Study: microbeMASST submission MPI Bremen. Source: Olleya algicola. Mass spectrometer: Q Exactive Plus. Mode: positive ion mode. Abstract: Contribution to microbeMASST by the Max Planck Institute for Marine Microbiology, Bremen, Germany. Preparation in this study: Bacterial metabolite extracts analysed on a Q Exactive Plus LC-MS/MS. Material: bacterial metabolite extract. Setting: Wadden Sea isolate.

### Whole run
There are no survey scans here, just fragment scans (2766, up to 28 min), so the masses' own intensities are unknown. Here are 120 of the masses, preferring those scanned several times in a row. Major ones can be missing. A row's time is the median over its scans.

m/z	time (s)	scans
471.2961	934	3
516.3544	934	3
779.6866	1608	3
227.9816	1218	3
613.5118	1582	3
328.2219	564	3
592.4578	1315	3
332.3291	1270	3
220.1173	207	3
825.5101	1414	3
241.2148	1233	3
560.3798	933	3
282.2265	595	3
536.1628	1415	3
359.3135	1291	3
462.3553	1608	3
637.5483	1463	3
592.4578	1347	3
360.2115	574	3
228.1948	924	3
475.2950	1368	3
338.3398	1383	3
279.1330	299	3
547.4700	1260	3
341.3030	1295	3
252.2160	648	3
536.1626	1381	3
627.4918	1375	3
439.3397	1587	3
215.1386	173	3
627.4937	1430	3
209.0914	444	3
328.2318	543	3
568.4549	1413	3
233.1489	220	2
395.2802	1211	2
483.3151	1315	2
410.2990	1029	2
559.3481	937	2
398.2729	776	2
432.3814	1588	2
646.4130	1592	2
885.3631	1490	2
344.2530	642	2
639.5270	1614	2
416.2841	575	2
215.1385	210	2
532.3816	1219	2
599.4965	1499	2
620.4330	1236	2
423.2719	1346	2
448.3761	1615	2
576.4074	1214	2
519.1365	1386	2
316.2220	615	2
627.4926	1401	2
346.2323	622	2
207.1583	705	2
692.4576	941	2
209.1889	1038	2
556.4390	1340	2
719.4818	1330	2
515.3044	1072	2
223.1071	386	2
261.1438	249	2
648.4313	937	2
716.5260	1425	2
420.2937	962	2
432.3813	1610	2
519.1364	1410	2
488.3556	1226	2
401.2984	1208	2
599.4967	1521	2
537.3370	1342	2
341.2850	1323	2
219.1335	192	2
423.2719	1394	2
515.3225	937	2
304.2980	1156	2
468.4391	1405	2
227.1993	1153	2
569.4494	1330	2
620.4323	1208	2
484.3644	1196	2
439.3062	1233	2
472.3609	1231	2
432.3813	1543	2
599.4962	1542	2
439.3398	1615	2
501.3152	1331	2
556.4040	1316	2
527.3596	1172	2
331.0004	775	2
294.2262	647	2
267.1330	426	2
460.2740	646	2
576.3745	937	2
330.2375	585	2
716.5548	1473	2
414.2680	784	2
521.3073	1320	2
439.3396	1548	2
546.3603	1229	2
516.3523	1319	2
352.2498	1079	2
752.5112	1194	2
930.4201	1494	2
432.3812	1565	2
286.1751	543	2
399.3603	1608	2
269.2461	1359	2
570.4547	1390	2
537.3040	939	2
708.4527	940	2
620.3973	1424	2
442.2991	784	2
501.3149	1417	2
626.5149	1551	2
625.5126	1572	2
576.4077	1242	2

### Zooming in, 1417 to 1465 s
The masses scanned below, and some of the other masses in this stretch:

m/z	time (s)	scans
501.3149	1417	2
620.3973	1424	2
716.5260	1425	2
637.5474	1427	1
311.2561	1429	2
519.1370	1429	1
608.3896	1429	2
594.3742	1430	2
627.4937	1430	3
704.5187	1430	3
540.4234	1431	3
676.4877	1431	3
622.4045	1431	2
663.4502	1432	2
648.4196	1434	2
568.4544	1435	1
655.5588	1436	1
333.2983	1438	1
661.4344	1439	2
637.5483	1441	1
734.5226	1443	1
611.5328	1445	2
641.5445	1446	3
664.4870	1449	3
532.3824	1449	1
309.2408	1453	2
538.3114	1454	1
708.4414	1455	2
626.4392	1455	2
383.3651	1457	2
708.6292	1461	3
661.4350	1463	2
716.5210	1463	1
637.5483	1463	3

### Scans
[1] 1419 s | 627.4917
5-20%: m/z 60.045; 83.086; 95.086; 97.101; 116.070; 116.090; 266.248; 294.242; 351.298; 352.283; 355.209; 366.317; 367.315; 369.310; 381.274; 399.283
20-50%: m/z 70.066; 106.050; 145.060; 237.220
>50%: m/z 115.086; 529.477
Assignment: Tentatively CCCCCCCCCCC(=O)OC(CCCCCCCCCC)CCCCCCCC(=O)NCC(=O)NC(CO)C(=O)O or a related isomer (C35H66N2O7, [M+H]+).
Assigned peaks: m/z 60.045 C2H6NO+ | m/z 70.066 C4H8N+ | m/z 83.086 C6H11+ | m/z 95.086 C7H11+ | m/z 97.101 C7H13+ | m/z 106.050 C3H8NO3+ | m/z 115.086 C5H11N2O+ | m/z 116.070 C5H10NO2+ | m/z 145.060 C5H9N2O3+ | m/z 237.220 C16H29O+ | m/z 266.248 C17H32NO+ | m/z 294.242 C18H32NO2+ | m/z 351.298 C21H39N2O2+ | m/z 352.283 C21H38NO3+ | m/z 369.310 C21H41N2O3+ | m/z 381.274 C21H37N2O4+ | m/z 399.283 C21H39N2O5+

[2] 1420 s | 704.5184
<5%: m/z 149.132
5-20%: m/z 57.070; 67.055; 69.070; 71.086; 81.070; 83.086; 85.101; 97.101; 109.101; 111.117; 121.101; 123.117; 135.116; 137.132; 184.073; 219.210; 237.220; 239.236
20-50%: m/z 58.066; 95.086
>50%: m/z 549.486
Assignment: Ion C38H75NO8P+, likely [M+H]+ of C38H74NO8P; structure open. Class: Glycerophospholipids.
Assigned peaks: m/z 57.070 C4H9+ | m/z 58.066 C3H8N+ | m/z 67.055 C5H7+ | m/z 69.070 C5H9+ | m/z 71.086 C5H11+ | m/z 81.070 C6H9+ | m/z 83.086 C6H11+ | m/z 85.101 C6H13+ | m/z 95.086 C7H11+ | m/z 97.101 C7H13+ | m/z 109.101 C8H13+ | m/z 111.117 C8H15+ | m/z 121.101 C9H13+ | m/z 123.117 C9H15+ | m/z 135.116 C10H15+ | m/z 137.132 C10H17+ | m/z 149.132 C11H17+ | m/z 184.073 C5H15NO4P+ | m/z 219.210 C16H27+ | m/z 237.220 C16H29O+ | m/z 239.236 C16H31O+ | m/z 549.486 C35H65O4+ loss of C3H10NO4P
Chance of each structure for C38H74NO8P [M+H]+: 45% CCCCCCC=CCCCCCCCC(=O)OC(COC(=O)CCCCCCCCCCCCCCC)COP(=O)(O)OCCNC | 3% CCCCC=CCCCCCCCC(=O)OC(COC(=O)CCCCCCCCCCCCCCCCC)COP(=O)(O)OCCNC | 52% other

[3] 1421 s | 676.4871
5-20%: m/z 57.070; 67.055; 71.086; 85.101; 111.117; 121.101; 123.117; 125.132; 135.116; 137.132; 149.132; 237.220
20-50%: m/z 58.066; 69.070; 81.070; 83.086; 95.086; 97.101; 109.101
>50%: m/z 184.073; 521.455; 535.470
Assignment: The ion is C36H71NO8P+.
Assigned peaks: m/z 57.070 C4H9+ | m/z 58.066 C3H8N+ | m/z 67.055 C5H7+ | m/z 69.070 C5H9+ | m/z 71.086 C5H11+ | m/z 81.070 C6H9+ | m/z 83.086 C6H11+ | m/z 85.101 C6H13+ | m/z 95.086 C7H11+ | m/z 97.101 C7H13+ | m/z 109.101 C8H13+ | m/z 111.117 C8H15+ | m/z 121.101 C9H13+ | m/z 123.117 C9H15+ | m/z 125.132 C9H17+ | m/z 135.116 C10H15+ | m/z 137.132 C10H17+ | m/z 149.132 C11H17+ | m/z 184.073 C5H15NO4P+ | m/z 237.220 C16H29O+ | m/z 521.455 C33H61O4+ loss of C3H10NO4P | m/z 535.470 C34H63O4+ loss of C2H8NO4P

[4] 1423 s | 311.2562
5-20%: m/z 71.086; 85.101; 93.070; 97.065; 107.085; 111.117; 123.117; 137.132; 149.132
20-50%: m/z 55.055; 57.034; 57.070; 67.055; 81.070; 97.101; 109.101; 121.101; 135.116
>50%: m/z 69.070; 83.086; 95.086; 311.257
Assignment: The ion is C19H35O3+. May be an in-source fragment.
Assigned peaks: m/z 55.055 C4H7+ | m/z 57.034 C3H5O+ | m/z 57.070 C4H9+ | m/z 67.055 C5H7+ | m/z 69.070 C5H9+ | m/z 71.086 C5H11+ | m/z 81.070 C6H9+ | m/z 83.086 C6H11+ | m/z 85.101 C6H13+ | m/z 93.070 C7H9+ | m/z 95.086 C7H11+ | m/z 97.065 C6H9O+ | m/z 97.101 C7H13+ | m/z 107.085 C8H11+ | m/z 109.101 C8H13+ | m/z 111.117 C8H15+ | m/z 121.101 C9H13+ loss of C10H22O3 | m/z 123.117 C9H15+ loss of C10H20O3 | m/z 135.116 C10H15+ loss of C9H20O3 | m/z 137.132 C10H17+ loss of C9H18O3 | m/z 149.132 C11H17+ loss of C8H18O3 | m/z 311.257 C19H35O3+ precursor

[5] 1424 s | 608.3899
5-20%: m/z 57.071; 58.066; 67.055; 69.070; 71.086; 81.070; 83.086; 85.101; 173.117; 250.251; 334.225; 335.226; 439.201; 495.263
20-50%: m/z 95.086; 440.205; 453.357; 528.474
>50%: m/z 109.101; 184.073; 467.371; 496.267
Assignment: The ion is C30H59NO9P+. Class: Glycerophospholipids.
Assigned peaks: m/z 57.071 C4H9+ | m/z 58.066 C3H8N+ | m/z 67.055 C5H7+ | m/z 69.070 C5H9+ | m/z 71.086 C5H11+ | m/z 81.070 C6H9+ | m/z 83.086 C6H11+ | m/z 85.101 C6H13+ | m/z 95.086 C7H11+ | m/z 109.101 C8H13+ | m/z 173.117 C9H17O3+ | m/z 184.073 C5H15NO4P+ | m/z 440.205 C18H35NO9P+ loss of C12H24 | m/z 453.357 C27H49O5+ loss of C3H10NO4P | m/z 467.371 C28H51O5+ loss of C2H8NO4P | m/z 496.267 C22H43NO9P+ loss of C8H16

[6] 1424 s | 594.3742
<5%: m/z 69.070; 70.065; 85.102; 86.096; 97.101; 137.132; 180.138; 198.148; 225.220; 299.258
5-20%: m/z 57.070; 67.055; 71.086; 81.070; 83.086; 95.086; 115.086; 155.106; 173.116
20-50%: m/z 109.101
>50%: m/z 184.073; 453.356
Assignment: The ion is C29H57NO9P+.
Assigned peaks: m/z 57.070 C4H9+ | m/z 67.055 C5H7+ | m/z 71.086 C5H11+ | m/z 81.070 C6H9+ | m/z 83.086 C6H11+ | m/z 95.086 C7H11+ | m/z 109.101 C8H13+ | m/z 155.106 C9H15O2+ | m/z 173.116 C9H17O3+ | m/z 184.073 C5H15NO4P+ | m/z 198.148 C11H20NO2+ | m/z 453.356 C27H49O5+ loss of C2H8NO4P

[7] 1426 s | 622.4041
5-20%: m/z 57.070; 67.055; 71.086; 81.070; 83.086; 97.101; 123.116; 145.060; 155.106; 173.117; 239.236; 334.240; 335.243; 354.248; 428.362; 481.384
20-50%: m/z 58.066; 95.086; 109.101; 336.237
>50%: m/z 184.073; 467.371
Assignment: The ion is C31H61NO9P+.
Assigned peaks: m/z 57.070 C4H9+ | m/z 58.066 C3H8N+ | m/z 67.055 C5H7+ | m/z 71.086 C5H11+ | m/z 81.070 C6H9+ | m/z 83.086 C6H11+ | m/z 95.086 C7H11+ | m/z 97.101 C7H13+ | m/z 109.101 C8H13+ | m/z 123.116 C9H15+ | m/z 155.106 C9H15O2+ | m/z 173.117 C9H17O3+ | m/z 184.073 C5H15NO4P+ | m/z 239.236 C16H31O+ | m/z 335.243 C17H35O6+ | m/z 336.237 C16H34NO6+ | m/z 467.371 C28H51O5+ loss of C3H10NO4P

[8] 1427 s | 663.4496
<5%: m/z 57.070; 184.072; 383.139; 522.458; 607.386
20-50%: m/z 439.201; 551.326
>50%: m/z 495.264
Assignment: Neutral formula C42H63O4P ([M+H]+); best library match Tris(2,4-di-tert-butylphenyl)phosphate, SMILES CC(C)(C)c1ccc(OP(=O)(Oc2ccc(C(C)(C)C)cc2C(C)(C)C)Oc2ccc(C(C)(C)C)cc2C(C)(C)C)c(C(C)(C)C)c1.
Assigned peaks: m/z 383.139 C22H24O4P+ | m/z 439.201 C26H32O4P+ | m/z 495.264 C30H40O4P+ loss of C12H24 | m/z 551.326 C34H48O4P+ loss of C8H16

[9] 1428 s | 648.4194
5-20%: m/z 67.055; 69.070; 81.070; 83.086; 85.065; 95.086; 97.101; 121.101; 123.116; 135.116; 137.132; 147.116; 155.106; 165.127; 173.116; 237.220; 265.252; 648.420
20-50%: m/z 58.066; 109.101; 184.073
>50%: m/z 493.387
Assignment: Ion C33H63NO9P+, likely [M+H]+ of C33H62NO9P; structure open.
Assigned peaks: m/z 58.066 C3H8N+ | m/z 67.055 C5H7+ | m/z 69.070 C5H9+ | m/z 81.070 C6H9+ | m/z 83.086 C6H11+ | m/z 85.065 C5H9O+ | m/z 95.086 C7H11+ | m/z 97.101 C7H13+ | m/z 109.101 C8H13+ | m/z 121.101 C9H13+ | m/z 123.116 C9H15+ | m/z 135.116 C10H15+ | m/z 137.132 C10H17+ | m/z 147.116 C11H15+ | m/z 155.106 C9H15O2+ | m/z 165.127 C11H17O+ | m/z 173.116 C9H17O3+ | m/z 184.073 C5H15NO4P+ | m/z 237.220 C16H29O+ | m/z 265.252 C18H33O+ | m/z 493.387 C30H53O5+ loss of C3H10NO4P | m/z 648.420 C33H63NO9P+ precursor
Chance of each structure for C33H62NO9P [M+H]+: 15% CCCCCCCCC=CCCCCCCCC(=O)OCC(COP(=O)(O)OCCNC)OC(=O)CCCCCCCC=O (in silico) | 85% other

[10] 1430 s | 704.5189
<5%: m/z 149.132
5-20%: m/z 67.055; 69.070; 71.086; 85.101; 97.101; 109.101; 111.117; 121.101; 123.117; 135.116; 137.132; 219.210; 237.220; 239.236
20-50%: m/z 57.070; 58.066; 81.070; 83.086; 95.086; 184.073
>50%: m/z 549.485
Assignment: Ion C38H75NO8P+, likely [M+H]+ of C38H74NO8P; structure open.
Assigned peaks: m/z 57.070 C4H9+ | m/z 58.066 C3H8N+ | m/z 67.055 C5H7+ | m/z 69.070 C5H9+ | m/z 71.086 C5H11+ | m/z 81.070 C6H9+ | m/z 83.086 C6H11+ | m/z 85.101 C6H13+ | m/z 95.086 C7H11+ | m/z 97.101 C7H13+ | m/z 109.101 C8H13+ | m/z 111.117 C8H15+ | m/z 121.101 C9H13+ | m/z 123.117 C9H15+ | m/z 135.116 C10H15+ | m/z 137.132 C10H17+ | m/z 149.132 C11H17+ | m/z 184.073 C5H15NO4P+ | m/z 219.210 C16H27+ | m/z 237.220 C16H29O+ | m/z 239.236 C16H31O+ | m/z 549.485 C35H65O4+ loss of C3H10NO4P
Chance of each structure for C38H74NO8P [M+H]+: 45% CCCCCCC=CCCCCCCCC(=O)OC(COC(=O)CCCCCCCCCCCCCCC)COP(=O)(O)OCCNC | 3% CCCCC=CCCCCCCCC(=O)OC(COC(=O)CCCCCCCCCCCCCCCCC)COP(=O)(O)OCCNC | 52% other

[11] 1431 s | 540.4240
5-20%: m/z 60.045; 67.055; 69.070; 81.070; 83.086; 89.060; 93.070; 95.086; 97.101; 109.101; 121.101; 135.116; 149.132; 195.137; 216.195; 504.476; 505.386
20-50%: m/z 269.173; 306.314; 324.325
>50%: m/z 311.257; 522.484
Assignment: The ion is C31H58NO6+.
Assigned peaks: m/z 67.055 C5H7+ | m/z 69.070 C5H9+ | m/z 81.070 C6H9+ | m/z 83.086 C6H11+ | m/z 93.070 C7H9+ | m/z 95.086 C7H11+ | m/z 97.101 C7H13+ | m/z 109.101 C8H13+ | m/z 121.101 C9H13+ | m/z 135.116 C10H15+ | m/z 149.132 C11H17+ | m/z 195.137 C12H19O2+ | m/z 216.195 C12H26NO2+ | m/z 306.314 C21H40N+ | m/z 311.257 C19H35O3+ | m/z 324.325 C21H42NO+ | m/z 505.386 C31H53O5+ loss of H2O + NH3

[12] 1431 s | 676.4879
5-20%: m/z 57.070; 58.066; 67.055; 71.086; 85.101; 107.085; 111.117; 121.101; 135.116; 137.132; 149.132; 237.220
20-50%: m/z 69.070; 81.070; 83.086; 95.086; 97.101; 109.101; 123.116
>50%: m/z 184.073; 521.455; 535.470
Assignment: The ion is C36H71NO8P+. Class: Glycerophospholipids.
Assigned peaks: m/z 57.070 C4H9+ | m/z 58.066 C3H8N+ | m/z 67.055 C5H7+ | m/z 69.070 C5H9+ | m/z 71.086 C5H11+ | m/z 81.070 C6H9+ | m/z 83.086 C6H11+ | m/z 85.101 C6H13+ | m/z 95.086 C7H11+ | m/z 97.101 C7H13+ | m/z 107.085 C8H11+ | m/z 109.101 C8H13+ | m/z 111.117 C8H15+ | m/z 121.101 C9H13+ | m/z 123.116 C9H15+ | m/z 135.116 C10H15+ | m/z 137.132 C10H17+ | m/z 149.132 C11H17+ | m/z 184.073 C5H15NO4P+ | m/z 237.220 C16H29O+ | m/z 521.455 C33H61O4+ loss of C3H10NO4P | m/z 535.470 C34H63O4+ loss of C2H8NO4P

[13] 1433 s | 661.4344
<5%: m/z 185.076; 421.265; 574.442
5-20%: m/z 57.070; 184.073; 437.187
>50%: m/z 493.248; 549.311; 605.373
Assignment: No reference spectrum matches. No formula scored well. Mass differences fit C4H8 to 605.373. Fragments with one fitting formula: 57.070 C4H9+.

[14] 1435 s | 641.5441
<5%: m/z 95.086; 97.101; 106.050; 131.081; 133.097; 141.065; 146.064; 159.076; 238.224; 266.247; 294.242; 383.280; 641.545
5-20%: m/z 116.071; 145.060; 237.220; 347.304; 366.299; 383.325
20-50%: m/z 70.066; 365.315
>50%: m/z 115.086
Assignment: Ion C37H73N2O6+, likely [M+H]+ of C37H72N2O6; structure open.
Assigned peaks: m/z 70.066 C4H8N+ | m/z 106.050 C3H8NO3+ | m/z 115.086 C5H11N2O+ | m/z 116.071 C5H10NO2+ | m/z 145.060 C5H9N2O3+ | m/z 237.220 C16H29O+ | m/z 347.304 C22H39N2O+ | m/z 365.315 C22H41N2O2+ | m/z 366.299 C22H40NO3+ | m/z 383.325 C22H43N2O3+ | m/z 641.545 C37H73N2O6+ precursor
Chance of each structure for C37H72N2O6 [M+H]+: 12% CC(C)CCCCCCCCCCCC(CC(=O)NC(CCCN)C(=O)O)OC(=O)CC(O)CCCCCCCCCC(C)C (in silico) | 4% CC(C)CCCCCCCCCCCC(O)CC(=O)NC(CCCN)C(=O)OC(CCCCCCCCCC(C)C)CC(=O)O (in silico) | 84% other

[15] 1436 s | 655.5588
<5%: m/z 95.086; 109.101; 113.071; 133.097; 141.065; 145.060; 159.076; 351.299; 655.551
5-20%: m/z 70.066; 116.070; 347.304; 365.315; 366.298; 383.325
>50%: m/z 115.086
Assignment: Ion C38H75N2O6+, likely [M+H]+ of C38H74N2O6; structure open. Class: Carboxylic acids and derivatives.
Assigned peaks: m/z 70.066 C4H8N+ | m/z 115.086 C5H11N2O+ | m/z 116.070 C5H10NO2+ | m/z 347.304 C22H39N2O+ | m/z 365.315 C22H41N2O2+ | m/z 366.298 C22H40NO3+ | m/z 383.325 C22H43N2O3+
Chance of each structure for C38H74N2O6 [M+H]+: 9% CC(C)CCCCCCCCCCCC(CC(=O)NC(CCCN)C(=O)O)OC(=O)CC(O)CCCCCCCCCCC(C)C (in silico) | 3% CC(C)CCCCCCCCCCCC(O)CC(=O)NC(CCCNC(=O)CC(O)CCCCCCCCCCC(C)C)C(=O)O (in silico) | 88% other

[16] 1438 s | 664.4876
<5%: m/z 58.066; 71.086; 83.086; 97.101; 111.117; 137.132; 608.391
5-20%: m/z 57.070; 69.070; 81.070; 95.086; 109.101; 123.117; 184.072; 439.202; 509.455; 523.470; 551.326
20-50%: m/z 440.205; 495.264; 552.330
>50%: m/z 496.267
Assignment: The ion is C35H71NO8P+. Some main peaks are unassigned, so the spectrum may be mixed.

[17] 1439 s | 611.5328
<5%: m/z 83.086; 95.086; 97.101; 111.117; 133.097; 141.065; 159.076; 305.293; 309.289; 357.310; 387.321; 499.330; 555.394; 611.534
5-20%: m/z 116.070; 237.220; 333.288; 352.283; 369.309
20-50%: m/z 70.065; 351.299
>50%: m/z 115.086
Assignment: Ion C36H71N2O5+, likely [M+H]+ of C36H70N2O5; structure open. Class: Carboxylic acids and derivatives.
Assigned peaks: m/z 70.065 C4H8N+ | m/z 115.086 C5H11N2O+ | m/z 116.070 C5H10NO2+ | m/z 237.220 C16H29O+ | m/z 333.288 C21H37N2O+ | m/z 351.299 C21H39N2O2+ | m/z 352.283 C21H38NO3+ | m/z 357.310 C20H41N2O3+ | m/z 369.309 C21H41N2O3+ | m/z 611.534 C36H71N2O5+ precursor
Chance of each structure for C36H70N2O5 [M+H]+: 8% CCCCCCCCCCCCCC(CC(=O)NC(CCCN)C(=O)O)OC(=O)CCCCCCCCCCCC(C)C (in silico) | 3% CCCCCCCCCCCCCCC(=O)OC(CCCCCCCCCCCCC)CC(=O)NC(CCCN)C(=O)O (in silico) | 3% CC(C)CCCCCCCCCCCC(=O)OC(CCCCCCCCCCC(C)C)CC(=O)NC(CCCN)C(=O)O (in silico) | 86% other

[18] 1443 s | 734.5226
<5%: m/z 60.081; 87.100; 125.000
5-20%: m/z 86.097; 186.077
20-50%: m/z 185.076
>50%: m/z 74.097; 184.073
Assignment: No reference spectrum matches. No formula scored well. Fragments with one fitting formula: 86.097 C5H12N+, 74.097 C4H12N+.

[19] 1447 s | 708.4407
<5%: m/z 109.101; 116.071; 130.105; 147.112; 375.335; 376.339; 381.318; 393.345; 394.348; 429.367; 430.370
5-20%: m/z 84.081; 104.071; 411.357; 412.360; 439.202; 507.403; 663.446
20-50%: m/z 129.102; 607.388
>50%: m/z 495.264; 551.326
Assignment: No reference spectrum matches. No formula scored well. Fragments with one fitting formula: 104.071 C4H10NO2+, 84.081 C5H10N+.

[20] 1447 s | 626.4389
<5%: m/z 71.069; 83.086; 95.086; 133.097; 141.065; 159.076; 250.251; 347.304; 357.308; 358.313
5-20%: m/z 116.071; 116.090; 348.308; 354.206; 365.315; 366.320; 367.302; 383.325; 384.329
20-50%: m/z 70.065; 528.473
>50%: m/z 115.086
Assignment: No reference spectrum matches. No formula scored well. Fragments with one fitting formula: 116.071 C5H10NO2+, 115.086 C5H11N2O+, 70.065 C4H8N+. Possible markers: 70.065 (proline immonium).

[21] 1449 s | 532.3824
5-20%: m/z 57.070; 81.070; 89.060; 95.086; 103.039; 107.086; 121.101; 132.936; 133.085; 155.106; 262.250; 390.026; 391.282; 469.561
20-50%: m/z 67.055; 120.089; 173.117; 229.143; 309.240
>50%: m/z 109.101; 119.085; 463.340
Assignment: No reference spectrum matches. Candidate ion formulas, none certain: C28H54NO8+ 0.59. If C28H54NO8+: peaks explained: 309.240 C19H33O3+, 229.143 C12H21O4+, 173.117 C9H17O3+, 155.106 C9H15O2+, 121.101 C9H13+, 119.085 C9H11+, 109.101 C8H13+, 107.086 C8H11+, 103.039 C4H7O3+, 95.086 C7H11+, 81.070 C6H9+, 67.055 C5H7+, 57.070 C4H9+.

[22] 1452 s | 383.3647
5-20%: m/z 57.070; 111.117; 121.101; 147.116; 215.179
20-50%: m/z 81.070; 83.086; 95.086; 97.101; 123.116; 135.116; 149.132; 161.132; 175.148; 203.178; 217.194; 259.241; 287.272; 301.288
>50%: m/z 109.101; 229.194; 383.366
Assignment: The ion is C28H47+.
Assigned peaks: m/z 57.070 C4H9+ | m/z 81.070 C6H9+ | m/z 83.086 C6H11+ | m/z 95.086 C7H11+ | m/z 97.101 C7H13+ | m/z 109.101 C8H13+ | m/z 111.117 C8H15+ | m/z 121.101 C9H13+ | m/z 123.116 C9H15+ | m/z 135.116 C10H15+ | m/z 147.116 C11H15+ | m/z 149.132 C11H17+ | m/z 161.132 C12H17+ | m/z 175.148 C13H19+ | m/z 203.178 C15H23+ loss of C13H24 | m/z 215.179 C16H23+ loss of C12H24 | m/z 217.194 C16H25+ loss of C12H22 | m/z 229.194 C17H25+ loss of C11H22 | m/z 259.241 C19H31+ loss of C9H16 | m/z 287.272 C21H35+ loss of C7H12 | m/z 301.288 C22H37+ loss of C6H10 | m/z 383.366 C28H47+ precursor

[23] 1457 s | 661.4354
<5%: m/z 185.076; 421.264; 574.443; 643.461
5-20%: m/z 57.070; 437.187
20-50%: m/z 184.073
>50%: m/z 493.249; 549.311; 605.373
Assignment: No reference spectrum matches. No formula scored well. Mass differences fit C4H8 to 605.373. Fragments with one fitting formula: 57.070 C4H9+.

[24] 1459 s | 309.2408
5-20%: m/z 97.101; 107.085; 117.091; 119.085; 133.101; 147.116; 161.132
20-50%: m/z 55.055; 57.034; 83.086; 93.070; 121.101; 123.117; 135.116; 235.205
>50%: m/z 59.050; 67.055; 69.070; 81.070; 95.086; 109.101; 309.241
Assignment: The ion is C19H33O3+.
Assigned peaks: m/z 55.055 C4H7+ | m/z 57.034 C3H5O+ | m/z 59.050 C3H7O+ | m/z 67.055 C5H7+ | m/z 69.070 C5H9+ | m/z 81.070 C6H9+ | m/z 83.086 C6H11+ | m/z 93.070 C7H9+ | m/z 95.086 C7H11+ | m/z 97.101 C7H13+ | m/z 107.085 C8H11+ | m/z 109.101 C8H13+ | m/z 117.091 C6H13O2+ loss of C13H20O | m/z 119.085 C9H11+ loss of C10H22O3 | m/z 121.101 C9H13+ loss of C10H20O3 | m/z 123.117 C9H15+ loss of C10H18O3 | m/z 133.101 C10H13+ loss of C9H20O3 | m/z 135.116 C10H15+ loss of C9H18O3 | m/z 147.116 C11H15+ loss of C8H18O3 | m/z 161.132 C12H17+ loss of C7H16O3 | m/z 235.205 C16H27O+ loss of C3H6O2 | m/z 309.241 C19H33O3+ precursor

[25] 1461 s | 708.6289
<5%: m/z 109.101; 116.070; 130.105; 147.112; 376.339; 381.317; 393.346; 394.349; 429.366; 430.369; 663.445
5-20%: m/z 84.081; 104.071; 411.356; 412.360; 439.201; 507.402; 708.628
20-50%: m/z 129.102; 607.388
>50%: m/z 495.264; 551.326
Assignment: Best ion formula, uncertain: C43H83N2O5+. What was isolated is the M+1 isotope of that ion.

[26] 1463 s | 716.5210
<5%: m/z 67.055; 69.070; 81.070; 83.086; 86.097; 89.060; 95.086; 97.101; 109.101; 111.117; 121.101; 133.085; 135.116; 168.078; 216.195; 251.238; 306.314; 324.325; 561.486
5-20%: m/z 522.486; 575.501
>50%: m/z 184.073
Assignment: The ion is C39H75NO8P+.
Assigned peaks: m/z 81.070 C6H9+ | m/z 86.097 C5H12N+ | m/z 95.086 C7H11+ | m/z 168.078 C5H15NO3P+ | m/z 184.073 C5H15NO4P+ | m/z 522.486 C33H64NO3+ loss of C6H11O5P | m/z 575.501 C37H67O4+ loss of C2H8NO4P

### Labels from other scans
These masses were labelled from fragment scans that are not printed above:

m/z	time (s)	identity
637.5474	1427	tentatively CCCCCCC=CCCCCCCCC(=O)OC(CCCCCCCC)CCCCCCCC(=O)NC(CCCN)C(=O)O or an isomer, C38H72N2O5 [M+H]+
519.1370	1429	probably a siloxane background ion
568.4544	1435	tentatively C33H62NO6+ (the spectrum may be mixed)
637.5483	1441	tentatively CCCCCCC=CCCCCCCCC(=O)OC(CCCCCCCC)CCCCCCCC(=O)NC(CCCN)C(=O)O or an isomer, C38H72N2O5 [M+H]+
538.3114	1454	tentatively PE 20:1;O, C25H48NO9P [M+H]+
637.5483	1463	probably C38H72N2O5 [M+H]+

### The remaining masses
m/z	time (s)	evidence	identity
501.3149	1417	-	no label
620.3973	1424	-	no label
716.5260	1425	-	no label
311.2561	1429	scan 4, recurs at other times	C19H35O3+ (perhaps background, or a peak's tail)
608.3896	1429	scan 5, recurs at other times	C30H59NO9P+ (perhaps background, or a peak's tail)
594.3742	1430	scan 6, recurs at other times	C29H57NO9P+ (perhaps background, or a peak's tail)
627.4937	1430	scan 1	tentatively CCCCCCCCCCC(=O)OC(CCCCCCCCCC)CCCCCCCC(=O)NCC(=O)NC(CO)C(=O)O or an isomer, C35H66N2O7 [M+H]+
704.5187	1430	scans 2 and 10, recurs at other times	probably C38H74NO8P [M+H]+ (perhaps background, or a peak's tail)
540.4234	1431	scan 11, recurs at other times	C31H58NO6+ (perhaps background, or a peak's tail)
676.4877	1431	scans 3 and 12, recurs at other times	C36H71NO8P+ (perhaps background, or a peak's tail)
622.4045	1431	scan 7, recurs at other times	C31H61NO9P+ (perhaps background, or a peak's tail)
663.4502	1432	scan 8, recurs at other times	putatively Tris(2,4-di-tert-butylphenyl)phosphate, C42H63O4P [M+H]+, usually a lab contaminant (perhaps background, or a peak's tail)
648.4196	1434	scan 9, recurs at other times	probably C33H62NO9P [M+H]+ (perhaps background, or a peak's tail)
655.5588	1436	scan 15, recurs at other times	probably C38H74N2O6 [M+H]+ (perhaps background, or a peak's tail)
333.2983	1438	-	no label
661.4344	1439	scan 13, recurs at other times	no label (perhaps background, or a peak's tail)
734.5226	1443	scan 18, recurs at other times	no label (perhaps background, or a peak's tail)
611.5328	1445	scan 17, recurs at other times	probably C36H70N2O5 [M+H]+ (perhaps background, or a peak's tail)
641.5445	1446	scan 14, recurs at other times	probably C37H72N2O6 [M+H]+ (perhaps background, or a peak's tail)
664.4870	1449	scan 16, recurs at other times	probably C35H71NO8P+ (the spectrum may be mixed) (perhaps background, or a peak's tail)
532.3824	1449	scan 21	no label
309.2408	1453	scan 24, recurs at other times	C19H33O3+ (perhaps background, or a peak's tail)
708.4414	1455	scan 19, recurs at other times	no label (perhaps background, or a peak's tail)
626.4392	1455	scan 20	no label
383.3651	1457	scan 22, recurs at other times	C28H47+ (perhaps background, or a peak's tail)
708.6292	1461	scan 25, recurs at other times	perhaps an isotope peak of C43H83N2O5+ (perhaps background, or a peak's tail)
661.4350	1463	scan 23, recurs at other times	no label (perhaps background, or a peak's tail)
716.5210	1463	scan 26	C39H75NO8P+